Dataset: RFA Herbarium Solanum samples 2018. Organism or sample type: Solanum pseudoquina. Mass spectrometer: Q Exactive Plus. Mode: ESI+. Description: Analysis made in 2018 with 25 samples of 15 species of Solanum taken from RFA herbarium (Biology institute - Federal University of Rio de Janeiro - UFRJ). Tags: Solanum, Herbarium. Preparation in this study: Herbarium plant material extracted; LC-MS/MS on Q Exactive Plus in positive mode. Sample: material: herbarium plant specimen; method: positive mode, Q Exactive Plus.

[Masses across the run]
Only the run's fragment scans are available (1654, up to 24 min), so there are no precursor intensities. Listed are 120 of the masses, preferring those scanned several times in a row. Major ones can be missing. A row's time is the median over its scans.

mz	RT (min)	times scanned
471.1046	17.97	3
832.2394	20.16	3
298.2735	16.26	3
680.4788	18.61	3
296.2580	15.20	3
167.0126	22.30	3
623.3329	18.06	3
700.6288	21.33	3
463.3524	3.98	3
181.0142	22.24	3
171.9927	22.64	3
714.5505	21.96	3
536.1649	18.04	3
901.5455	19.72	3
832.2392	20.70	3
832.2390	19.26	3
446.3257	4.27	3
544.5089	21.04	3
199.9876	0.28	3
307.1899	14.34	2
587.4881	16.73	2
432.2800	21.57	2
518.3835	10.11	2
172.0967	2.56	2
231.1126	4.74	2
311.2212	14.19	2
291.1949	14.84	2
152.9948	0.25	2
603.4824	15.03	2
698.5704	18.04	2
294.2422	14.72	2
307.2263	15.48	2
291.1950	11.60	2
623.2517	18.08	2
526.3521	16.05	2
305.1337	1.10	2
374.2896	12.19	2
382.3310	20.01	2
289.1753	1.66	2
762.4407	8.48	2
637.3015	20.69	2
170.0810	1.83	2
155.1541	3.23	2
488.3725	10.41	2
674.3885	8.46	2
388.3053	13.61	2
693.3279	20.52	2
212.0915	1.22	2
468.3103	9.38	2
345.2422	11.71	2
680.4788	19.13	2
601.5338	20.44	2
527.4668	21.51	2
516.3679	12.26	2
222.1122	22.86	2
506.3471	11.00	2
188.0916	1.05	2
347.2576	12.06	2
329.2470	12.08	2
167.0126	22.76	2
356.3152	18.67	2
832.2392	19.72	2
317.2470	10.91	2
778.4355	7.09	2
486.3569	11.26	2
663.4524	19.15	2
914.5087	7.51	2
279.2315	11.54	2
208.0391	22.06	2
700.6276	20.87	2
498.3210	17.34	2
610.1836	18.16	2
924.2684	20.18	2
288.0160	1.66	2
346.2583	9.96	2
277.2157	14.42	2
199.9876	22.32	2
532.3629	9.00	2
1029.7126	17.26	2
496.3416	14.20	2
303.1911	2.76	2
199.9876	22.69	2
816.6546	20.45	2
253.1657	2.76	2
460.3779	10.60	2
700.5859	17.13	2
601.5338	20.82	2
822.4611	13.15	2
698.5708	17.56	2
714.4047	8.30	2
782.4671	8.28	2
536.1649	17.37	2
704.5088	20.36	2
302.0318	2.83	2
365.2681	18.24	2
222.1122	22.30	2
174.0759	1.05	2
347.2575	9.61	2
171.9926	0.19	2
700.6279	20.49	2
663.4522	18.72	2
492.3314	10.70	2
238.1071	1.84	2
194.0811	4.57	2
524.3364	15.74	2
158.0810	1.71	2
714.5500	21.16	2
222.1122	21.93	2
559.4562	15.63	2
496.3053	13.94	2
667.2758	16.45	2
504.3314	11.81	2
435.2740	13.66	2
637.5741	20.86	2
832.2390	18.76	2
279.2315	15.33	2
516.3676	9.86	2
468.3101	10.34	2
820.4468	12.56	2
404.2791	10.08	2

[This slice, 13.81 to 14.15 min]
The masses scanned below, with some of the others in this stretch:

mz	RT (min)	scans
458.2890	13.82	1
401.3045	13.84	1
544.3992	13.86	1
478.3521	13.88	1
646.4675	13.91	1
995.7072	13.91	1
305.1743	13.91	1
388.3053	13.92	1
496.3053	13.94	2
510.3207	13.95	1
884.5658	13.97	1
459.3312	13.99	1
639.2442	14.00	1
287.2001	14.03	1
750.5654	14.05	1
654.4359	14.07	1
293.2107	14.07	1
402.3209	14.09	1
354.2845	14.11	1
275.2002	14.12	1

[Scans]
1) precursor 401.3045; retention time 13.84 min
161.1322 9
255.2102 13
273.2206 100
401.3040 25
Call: Ion formula C26H41O3+; adduct and structure open. Class: Steroids and steroid derivatives.
Annotated peaks:
401.3040 C26H41O3+ (precursor)
273.2206 C19H29O+ loss of C7H12O2
255.2102 C19H27+ loss of C7H14O3
161.1322 C12H17+

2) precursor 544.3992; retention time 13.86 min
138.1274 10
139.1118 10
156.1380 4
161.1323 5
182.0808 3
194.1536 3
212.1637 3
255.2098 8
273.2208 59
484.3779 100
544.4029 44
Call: Ion formula probably C33H54NO5+. Class: Steroids and steroid derivatives.
Annotated peaks:
544.4029 C33H54NO5+ (precursor)
484.3779 C31H50NO3+ loss of C2H4O2
273.2208 C19H29O+
255.2098 C19H27+
161.1323 C12H17+
139.1118 C9H15O+
138.1274 C9H16N+

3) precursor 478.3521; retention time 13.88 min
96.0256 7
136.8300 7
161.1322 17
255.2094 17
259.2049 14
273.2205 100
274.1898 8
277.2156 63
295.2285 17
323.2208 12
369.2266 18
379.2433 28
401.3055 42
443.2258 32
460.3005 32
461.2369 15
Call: Ion formula C28H48NO5+; adduct and structure open.
Annotated peaks:
401.3055 C26H41O3+ loss of C2H7NO2
323.2208 C19H31O4+ loss of C9H17NO
277.2156 C18H29O2+
273.2205 C19H29O+
259.2049 C18H27O+
161.1322 C12H17+

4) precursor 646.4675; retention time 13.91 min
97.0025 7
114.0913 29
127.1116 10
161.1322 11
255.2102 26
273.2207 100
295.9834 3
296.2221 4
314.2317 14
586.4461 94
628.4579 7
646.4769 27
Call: Formula only (level 4): C38H63NO7, [M+H]+.
Annotated peaks:
628.4579 C38H62NO6+ loss of H2O
586.4461 C36H60NO5+ loss of C2H4O2
314.2317 C17H32NO4+
273.2207 C19H29O+
255.2102 C19H27+
161.1322 C12H17+
127.1116 C8H15O+
114.0913 C6H12NO+

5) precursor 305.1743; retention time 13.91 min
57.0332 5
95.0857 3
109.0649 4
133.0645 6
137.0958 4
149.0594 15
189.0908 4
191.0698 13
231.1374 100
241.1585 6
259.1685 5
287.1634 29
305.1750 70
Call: Ion formula C18H25O4+; adduct and structure open.
Annotated peaks:
305.1750 C18H25O4+ (precursor)
287.1634 C18H23O3+ loss of H2O
259.1685 C17H23O2+ loss of CH2O2
241.1585 C17H21O+ loss of CH2O2 + H2O
231.1374 C15H19O2+ loss of C3H6O2
191.0698 C11H11O3+ loss of C7H14O
149.0594 C9H9O2+ loss of C9H16O2
133.0645 C9H9O+ loss of C9H16O3
57.0332 C3H5O+

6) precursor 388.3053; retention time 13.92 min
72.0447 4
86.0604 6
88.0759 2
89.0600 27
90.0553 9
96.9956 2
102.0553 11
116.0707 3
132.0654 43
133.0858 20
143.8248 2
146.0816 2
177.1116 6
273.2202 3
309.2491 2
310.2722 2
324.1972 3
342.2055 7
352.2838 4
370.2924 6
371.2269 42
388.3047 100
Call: Ion formula C21H42NO5+; adduct and structure open.
Annotated peaks:
388.3047 C21H42NO5+ (precursor)
352.2838 C21H38NO3+ loss of 2 H2O
273.2202 C19H29O+
146.0816 C6H12NO3+
132.0654 C5H10NO3+
116.0707 C5H10NO2+
102.0553 C4H8NO2+
90.0553 C3H8NO2+
88.0759 C4H10NO+
86.0604 C4H8NO+
72.0447 C3H6NO+

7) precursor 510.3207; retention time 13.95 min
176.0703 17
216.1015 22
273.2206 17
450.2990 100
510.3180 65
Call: Ion formula probably C31H44NO5+.
Annotated peaks:
510.3180 C31H44NO5+ (precursor)
450.2990 C29H40NO3+ loss of C2H4O2
273.2206 C19H29O+
216.1015 C13H14NO2+
176.0703 C10H10NO2+

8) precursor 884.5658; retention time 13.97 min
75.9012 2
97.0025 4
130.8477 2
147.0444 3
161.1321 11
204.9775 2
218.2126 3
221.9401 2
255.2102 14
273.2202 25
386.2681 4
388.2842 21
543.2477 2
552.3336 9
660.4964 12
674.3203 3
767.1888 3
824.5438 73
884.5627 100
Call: Losses from the precursor: C2H4O2 to 824.5438. Low-mass fragments fit 161.1321 C12H17+.

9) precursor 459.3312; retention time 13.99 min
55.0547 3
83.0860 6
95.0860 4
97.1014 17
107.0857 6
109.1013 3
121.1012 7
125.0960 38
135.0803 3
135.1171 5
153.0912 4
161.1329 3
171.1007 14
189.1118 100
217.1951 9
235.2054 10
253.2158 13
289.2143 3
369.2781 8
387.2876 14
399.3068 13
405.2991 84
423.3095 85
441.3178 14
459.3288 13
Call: Ion C25H47O7+, likely [M+H]+ of C25H46O7; structure open. Class: Fatty Acyls.
Annotated peaks:
459.3288 C25H47O7+ (precursor)
423.3095 C25H43O5+ loss of 2 H2O
405.2991 C25H41O4+ loss of 3 H2O
369.2781 C25H37O2+
253.2158 C16H29O2+
235.2054 C16H27O+
217.1951 C16H25+
189.1118 C9H17O4+
171.1007 C9H15O3+
153.0912 C9H13O2+
135.1171 C10H15+
125.0960 C8H13O+
121.1012 C9H13+
107.0857 C8H11+
97.1014 C7H13+
83.0860 C6H11+

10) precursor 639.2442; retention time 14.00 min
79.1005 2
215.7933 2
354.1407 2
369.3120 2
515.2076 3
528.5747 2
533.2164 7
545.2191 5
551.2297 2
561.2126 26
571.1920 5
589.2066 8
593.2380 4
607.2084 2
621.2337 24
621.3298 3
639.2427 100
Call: Ion C35H35N4O8+, likely [M+H]+ of C35H34N4O8; structure open. Class: Tetrapyrroles and derivatives.
Annotated peaks:
639.2427 C35H35N4O8+ (precursor)
621.2337 C35H33N4O7+ loss of H2O
593.2380 C34H33N4O6+ loss of CH2O2
589.2066 C34H29N4O6+
561.2126 C33H29N4O5+ loss of C2H6O3
545.2191 C33H29N4O4+ loss of C2H6O4
515.2076 C32H27N4O3+ loss of C3H8O5

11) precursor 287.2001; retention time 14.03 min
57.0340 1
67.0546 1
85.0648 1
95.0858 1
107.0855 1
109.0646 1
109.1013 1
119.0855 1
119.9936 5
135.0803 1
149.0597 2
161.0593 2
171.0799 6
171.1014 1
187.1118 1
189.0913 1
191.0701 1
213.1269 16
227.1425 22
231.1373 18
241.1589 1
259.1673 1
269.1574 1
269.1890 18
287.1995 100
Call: Ion formula C19H27O2+; adduct and structure open. Class: Prenol lipids.
Annotated peaks:
287.1995 C19H27O2+ (precursor)
269.1890 C19H25O+ loss of H2O
231.1373 C15H19O2+ loss of C4H8
227.1425 C16H19O+ loss of C3H8O
213.1269 C15H17O+ loss of C4H10O
189.0913 C12H13O2+ loss of C7H14
187.1118 C13H15O+ loss of C6H12O
171.0799 C12H11O+ loss of C7H16O
161.0593 C10H9O2+ loss of C9H18
149.0597 C9H9O2+ loss of C10H18
109.1013 C8H13+ loss of C11H14O2
107.0855 C8H11+ loss of C11H16O2
85.0648 C5H9O+
67.0546 C5H7+
57.0340 C3H5O+

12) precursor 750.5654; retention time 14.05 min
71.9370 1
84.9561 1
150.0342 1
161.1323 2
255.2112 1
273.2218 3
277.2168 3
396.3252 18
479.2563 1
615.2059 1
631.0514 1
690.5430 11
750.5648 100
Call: Losses from the precursor: C2H4O2 to 690.5430. Low-mass fragments fit 161.1323 C12H17+.

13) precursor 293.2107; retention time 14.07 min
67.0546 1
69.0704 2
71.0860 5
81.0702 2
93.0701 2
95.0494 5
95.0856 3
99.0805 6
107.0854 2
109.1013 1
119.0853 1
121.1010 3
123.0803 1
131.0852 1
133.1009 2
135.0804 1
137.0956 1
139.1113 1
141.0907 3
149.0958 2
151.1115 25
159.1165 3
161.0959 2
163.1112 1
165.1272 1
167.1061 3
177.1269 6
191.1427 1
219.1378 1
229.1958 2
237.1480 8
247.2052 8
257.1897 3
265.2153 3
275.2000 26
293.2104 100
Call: Ion formula C18H29O3+; adduct and structure open.
Annotated peaks:
293.2104 C18H29O3+ (precursor)
275.2000 C18H27O2+ loss of H2O
265.2153 C17H29O2+ loss of CO
257.1897 C18H25O+ loss of 2 H2O
247.2052 C17H27O+ loss of CH2O2
237.1480 C14H21O3+ loss of C4H8
219.1378 C14H19O2+ loss of C4H10O
191.1427 C13H19O+ loss of C5H10O2
177.1269 C12H17O+ loss of C6H12O2
167.1061 C10H15O2+ loss of C8H14O
163.1112 C11H15O+ loss of C7H14O2
161.0959 C11H13O+ loss of C7H16O2
159.1165 C12H15+ loss of C6H14O3
151.1115 C10H15O+ loss of C8H14O2
149.0958 C10H13O+ loss of C8H16O2
141.0907 C8H13O2+ loss of C10H16O
139.1113 C9H15O+ loss of C9H14O2
137.0956 C9H13O+ loss of C9H16O2
133.1009 C10H13+ loss of C8H16O3
131.0852 C10H11+ loss of C8H18O3
123.0803 C8H11O+ loss of C10H18O2
121.1010 C9H13+ loss of C9H16O3
119.0853 C9H11+ loss of C9H18O3
109.1013 C8H13+ loss of C10H16O3
107.0854 C8H11+ loss of C10H18O3
99.0805 C6H11O+ loss of C12H18O2
95.0856 C7H11+ loss of C11H18O3
95.0494 C6H7O+ loss of C12H22O2
93.0701 C7H9+
81.0702 C6H9+
71.0860 C5H11+
69.0704 C5H9+
67.0546 C5H7+

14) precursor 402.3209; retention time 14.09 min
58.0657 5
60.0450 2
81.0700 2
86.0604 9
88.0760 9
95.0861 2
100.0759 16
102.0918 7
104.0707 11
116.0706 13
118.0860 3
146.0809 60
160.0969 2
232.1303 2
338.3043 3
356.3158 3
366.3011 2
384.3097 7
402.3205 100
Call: Ion formula C22H44NO5+; adduct and structure open.
Annotated peaks:
402.3205 C22H44NO5+ (precursor)
384.3097 C22H42NO4+ loss of H2O
356.3158 C21H42NO3+ loss of CH2O2
338.3043 C21H40NO2+ loss of CH2O2 + H2O
160.0969 C7H14NO3+
146.0809 C6H12NO3+
118.0860 C5H12NO2+
116.0706 C5H10NO2+
104.0707 C4H10NO2+
102.0918 C5H12NO+
100.0759 C5H10NO+
88.0760 C4H10NO+
86.0604 C4H8NO+
81.0700 C6H9+
60.0450 C2H6NO+
58.0657 C3H8N+

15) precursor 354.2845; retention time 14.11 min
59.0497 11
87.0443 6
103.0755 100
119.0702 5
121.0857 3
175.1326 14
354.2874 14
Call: Ion C17H40NO6+, likely [M+NH4]+ of C17H36O6; structure open. Class: Organooxygen compounds.
Annotated peaks:
354.2874 C17H40NO6+ (precursor)
175.1326 C9H19O3+
119.0702 C5H11O3+
103.0755 C5H11O2+
87.0443 C4H7O2+
59.0497 C3H7O+
Chance of each structure for C17H36O6 [M+NH4]+:
CCCCOCCOCCOCOCCOCCOCCCC, p=0.42
not listed, p=0.58

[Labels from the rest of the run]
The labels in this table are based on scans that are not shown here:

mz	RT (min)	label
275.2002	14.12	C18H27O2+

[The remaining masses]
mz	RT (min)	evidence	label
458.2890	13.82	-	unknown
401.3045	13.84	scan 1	C26H41O3+
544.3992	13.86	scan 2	tentatively C33H54NO5+
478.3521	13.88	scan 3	C28H48NO5+
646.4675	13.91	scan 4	probably C38H63NO7 [M+H]+
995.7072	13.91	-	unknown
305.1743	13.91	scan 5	C18H25O4+
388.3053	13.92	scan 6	C21H42NO5+
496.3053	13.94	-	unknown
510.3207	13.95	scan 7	tentatively C31H44NO5+
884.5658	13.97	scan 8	unknown
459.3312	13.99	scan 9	probably C25H46O7 [M+H]+
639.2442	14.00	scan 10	probably C35H34N4O8 [M+H]+
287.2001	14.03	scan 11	C19H27O2+
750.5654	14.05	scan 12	unknown
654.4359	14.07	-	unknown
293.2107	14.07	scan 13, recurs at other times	C18H29O3+ (perhaps background, or a peak's tail)
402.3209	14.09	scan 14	C22H44NO5+
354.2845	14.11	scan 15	probably C17H36O6 [M+NH4]+